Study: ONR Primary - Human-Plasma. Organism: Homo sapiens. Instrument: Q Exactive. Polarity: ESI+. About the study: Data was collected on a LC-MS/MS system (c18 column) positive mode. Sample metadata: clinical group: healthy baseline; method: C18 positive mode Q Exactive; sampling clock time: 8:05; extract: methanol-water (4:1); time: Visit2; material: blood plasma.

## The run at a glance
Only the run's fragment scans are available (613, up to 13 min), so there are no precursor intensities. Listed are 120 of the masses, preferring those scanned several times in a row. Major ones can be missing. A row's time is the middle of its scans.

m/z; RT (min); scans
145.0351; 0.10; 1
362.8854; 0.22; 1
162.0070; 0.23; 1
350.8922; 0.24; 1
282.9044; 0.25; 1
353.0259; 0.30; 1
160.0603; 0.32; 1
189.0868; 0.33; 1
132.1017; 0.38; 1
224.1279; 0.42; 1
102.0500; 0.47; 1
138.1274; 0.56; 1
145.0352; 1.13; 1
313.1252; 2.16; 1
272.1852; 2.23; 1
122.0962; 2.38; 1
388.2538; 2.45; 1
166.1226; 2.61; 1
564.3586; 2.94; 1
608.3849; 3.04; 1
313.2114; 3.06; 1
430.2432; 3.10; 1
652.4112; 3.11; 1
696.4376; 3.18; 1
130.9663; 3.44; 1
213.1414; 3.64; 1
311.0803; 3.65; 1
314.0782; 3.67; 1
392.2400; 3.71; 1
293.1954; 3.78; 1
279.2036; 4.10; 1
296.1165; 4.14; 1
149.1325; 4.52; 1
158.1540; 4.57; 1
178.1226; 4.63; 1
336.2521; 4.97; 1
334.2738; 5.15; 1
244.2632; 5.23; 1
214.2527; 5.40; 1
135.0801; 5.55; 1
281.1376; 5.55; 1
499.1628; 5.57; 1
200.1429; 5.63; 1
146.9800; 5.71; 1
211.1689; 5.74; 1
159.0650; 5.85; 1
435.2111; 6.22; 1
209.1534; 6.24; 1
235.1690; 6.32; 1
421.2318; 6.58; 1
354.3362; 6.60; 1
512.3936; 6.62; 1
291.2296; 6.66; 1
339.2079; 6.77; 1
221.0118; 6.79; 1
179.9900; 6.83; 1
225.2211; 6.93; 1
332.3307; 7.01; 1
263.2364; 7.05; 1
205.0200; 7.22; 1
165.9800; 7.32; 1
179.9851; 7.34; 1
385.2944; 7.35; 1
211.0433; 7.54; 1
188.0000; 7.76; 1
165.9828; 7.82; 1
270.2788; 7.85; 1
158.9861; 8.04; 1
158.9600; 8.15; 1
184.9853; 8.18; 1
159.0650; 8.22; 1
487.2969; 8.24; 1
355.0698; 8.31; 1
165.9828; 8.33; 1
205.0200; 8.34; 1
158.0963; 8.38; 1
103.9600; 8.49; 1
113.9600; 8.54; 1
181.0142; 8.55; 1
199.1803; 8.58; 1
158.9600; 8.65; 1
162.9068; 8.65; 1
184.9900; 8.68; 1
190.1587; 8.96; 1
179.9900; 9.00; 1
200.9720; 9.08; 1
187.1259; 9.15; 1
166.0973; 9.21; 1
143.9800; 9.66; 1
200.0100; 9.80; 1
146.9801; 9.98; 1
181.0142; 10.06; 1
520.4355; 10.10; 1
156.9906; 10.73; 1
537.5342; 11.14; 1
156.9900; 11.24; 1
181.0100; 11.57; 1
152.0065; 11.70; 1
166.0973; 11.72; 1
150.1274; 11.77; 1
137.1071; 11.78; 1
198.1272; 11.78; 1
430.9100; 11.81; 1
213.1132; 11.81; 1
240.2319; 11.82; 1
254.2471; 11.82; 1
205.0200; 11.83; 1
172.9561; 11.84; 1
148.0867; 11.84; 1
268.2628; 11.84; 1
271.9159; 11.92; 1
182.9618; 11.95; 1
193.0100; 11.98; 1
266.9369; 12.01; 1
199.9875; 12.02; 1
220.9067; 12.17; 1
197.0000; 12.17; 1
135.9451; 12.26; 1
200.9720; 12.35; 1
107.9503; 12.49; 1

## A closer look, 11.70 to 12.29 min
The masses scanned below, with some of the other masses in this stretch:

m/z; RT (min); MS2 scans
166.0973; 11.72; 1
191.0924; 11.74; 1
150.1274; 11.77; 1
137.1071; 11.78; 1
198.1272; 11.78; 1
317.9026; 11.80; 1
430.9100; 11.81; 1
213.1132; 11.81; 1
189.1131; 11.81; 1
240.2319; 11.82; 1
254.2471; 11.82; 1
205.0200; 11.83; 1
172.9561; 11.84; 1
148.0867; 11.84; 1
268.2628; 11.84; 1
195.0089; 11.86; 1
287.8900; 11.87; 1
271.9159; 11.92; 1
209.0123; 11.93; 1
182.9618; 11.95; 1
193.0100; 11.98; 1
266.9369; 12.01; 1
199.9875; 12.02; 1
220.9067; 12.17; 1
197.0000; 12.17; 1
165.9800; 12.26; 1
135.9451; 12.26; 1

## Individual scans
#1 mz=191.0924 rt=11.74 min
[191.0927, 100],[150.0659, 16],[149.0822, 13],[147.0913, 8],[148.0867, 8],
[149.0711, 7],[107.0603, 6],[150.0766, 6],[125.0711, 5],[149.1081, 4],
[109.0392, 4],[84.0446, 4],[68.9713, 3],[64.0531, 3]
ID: The ion is C9H11N4O+.
Peaks: 84.0446 C4H6NO+ | 107.0603 C6H7N2+ (loss of C3H4N2O) | 109.0392 C5H5N2O+ (loss of C4H6N2) | 125.0711 C6H9N2O+ (loss of C3H2N2) | 148.0867 C8H10N3+ (loss of HNCO) | 149.0711 C8H9N2O+ (loss of CH2N2) | 149.0822 C7H9N4+ (loss of C2H2O) | 150.0659 C7H8N3O+ (loss of C2H3N) | 191.0927 precursor

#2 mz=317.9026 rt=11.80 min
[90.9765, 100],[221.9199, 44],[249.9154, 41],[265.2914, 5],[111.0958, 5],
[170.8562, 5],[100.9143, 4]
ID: Reads as inorganic or metal-containing ion.

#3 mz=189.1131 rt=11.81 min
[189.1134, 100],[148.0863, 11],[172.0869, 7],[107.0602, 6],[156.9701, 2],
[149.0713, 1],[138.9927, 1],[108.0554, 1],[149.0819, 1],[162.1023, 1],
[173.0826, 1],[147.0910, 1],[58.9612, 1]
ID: The ion is C10H13N4+.
Peaks: 107.0602 C6H7N2+ (loss of C4H6N2) | 108.0554 C5H6N3+ (loss of C5H7N) | 147.0910 C9H11N2+ (loss of CH2N2) | 148.0863 C8H10N3+ (loss of C2H3N) | 149.0819 C7H9N4+ (loss of C3H4) | 162.1023 C9H12N3+ (loss of HCN) | 172.0869 C10H10N3+ (loss of NH3) | 173.0826 C9H9N4+ (loss of CH4) | 189.1134 precursor

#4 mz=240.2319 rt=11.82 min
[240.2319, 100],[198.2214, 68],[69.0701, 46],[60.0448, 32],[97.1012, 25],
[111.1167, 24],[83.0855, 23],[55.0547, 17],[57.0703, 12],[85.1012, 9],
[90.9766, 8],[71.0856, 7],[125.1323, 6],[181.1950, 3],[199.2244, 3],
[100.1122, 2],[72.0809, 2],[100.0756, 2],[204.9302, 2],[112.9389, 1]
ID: The ion is C15H30NO+.
Peaks: 55.0547 C4H7+ | 57.0703 C4H9+ | 60.0448 C2H6NO+ | 69.0701 C5H9+ | 71.0856 C5H11+ | 83.0855 C6H11+ | 85.1012 C6H13+ | 97.1012 C7H13+ | 111.1167 C8H15+ | 125.1323 C9H17+ | 181.1950 C13H25+ (loss of C2H5NO) | 198.2214 C13H28N+ (loss of C2H2O) | 240.2319 precursor

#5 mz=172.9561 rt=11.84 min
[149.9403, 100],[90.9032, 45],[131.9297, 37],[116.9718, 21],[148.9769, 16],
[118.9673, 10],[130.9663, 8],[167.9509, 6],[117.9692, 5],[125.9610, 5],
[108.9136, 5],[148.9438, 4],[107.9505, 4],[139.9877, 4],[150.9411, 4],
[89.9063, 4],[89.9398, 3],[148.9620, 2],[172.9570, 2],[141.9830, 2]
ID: Reads as inorganic or metal-containing ion.

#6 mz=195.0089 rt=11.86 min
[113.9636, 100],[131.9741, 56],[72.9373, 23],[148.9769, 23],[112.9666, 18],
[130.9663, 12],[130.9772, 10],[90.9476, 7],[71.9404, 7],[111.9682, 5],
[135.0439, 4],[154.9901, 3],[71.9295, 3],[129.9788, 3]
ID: Reads as inorganic or metal-containing ion.

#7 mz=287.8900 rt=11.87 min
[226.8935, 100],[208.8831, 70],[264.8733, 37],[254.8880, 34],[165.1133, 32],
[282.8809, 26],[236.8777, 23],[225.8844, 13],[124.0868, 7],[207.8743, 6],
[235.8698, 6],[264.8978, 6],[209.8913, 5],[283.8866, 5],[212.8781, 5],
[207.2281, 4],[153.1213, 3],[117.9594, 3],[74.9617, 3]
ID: Reads as inorganic or metal-containing ion.

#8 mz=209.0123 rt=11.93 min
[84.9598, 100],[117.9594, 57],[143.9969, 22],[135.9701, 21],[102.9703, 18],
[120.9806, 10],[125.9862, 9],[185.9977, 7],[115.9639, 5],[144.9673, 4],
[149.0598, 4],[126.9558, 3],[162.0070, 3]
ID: Reads as inorganic or metal-containing ion.

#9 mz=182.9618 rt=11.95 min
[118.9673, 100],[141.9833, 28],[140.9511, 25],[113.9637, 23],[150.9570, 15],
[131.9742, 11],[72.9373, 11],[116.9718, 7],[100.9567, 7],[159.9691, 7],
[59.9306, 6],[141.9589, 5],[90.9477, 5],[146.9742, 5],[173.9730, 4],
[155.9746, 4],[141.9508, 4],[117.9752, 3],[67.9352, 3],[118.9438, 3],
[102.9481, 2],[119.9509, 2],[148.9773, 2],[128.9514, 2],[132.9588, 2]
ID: Reads as inorganic or metal-containing ion.

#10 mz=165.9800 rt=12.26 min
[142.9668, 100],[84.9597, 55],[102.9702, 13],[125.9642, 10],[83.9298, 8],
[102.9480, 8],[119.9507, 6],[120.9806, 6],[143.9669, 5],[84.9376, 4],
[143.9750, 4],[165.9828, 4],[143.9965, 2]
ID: Reads as inorganic or metal-containing ion.

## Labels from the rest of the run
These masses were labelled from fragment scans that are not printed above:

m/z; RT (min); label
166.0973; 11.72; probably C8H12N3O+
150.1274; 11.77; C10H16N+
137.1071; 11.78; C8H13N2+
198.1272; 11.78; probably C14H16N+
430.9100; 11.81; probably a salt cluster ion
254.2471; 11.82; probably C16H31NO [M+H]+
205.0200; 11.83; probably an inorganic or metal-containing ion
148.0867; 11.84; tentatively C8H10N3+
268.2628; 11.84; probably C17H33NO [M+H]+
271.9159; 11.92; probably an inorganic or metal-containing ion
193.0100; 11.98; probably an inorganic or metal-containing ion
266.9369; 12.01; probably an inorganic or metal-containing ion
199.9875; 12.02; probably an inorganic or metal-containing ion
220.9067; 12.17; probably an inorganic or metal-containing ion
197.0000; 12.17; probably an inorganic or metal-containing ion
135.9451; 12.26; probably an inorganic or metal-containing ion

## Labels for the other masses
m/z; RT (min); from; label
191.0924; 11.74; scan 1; C9H11N4O+
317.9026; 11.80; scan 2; probably an inorganic or metal-containing ion
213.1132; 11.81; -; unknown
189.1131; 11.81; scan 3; C10H13N4+
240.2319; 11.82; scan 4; C15H30NO+
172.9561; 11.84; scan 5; probably an inorganic or metal-containing ion
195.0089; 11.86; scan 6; probably an inorganic or metal-containing ion
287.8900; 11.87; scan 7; probably an inorganic or metal-containing ion
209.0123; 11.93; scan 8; probably an inorganic or metal-containing ion
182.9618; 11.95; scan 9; probably an inorganic or metal-containing ion
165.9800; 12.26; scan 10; probably an inorganic or metal-containing ion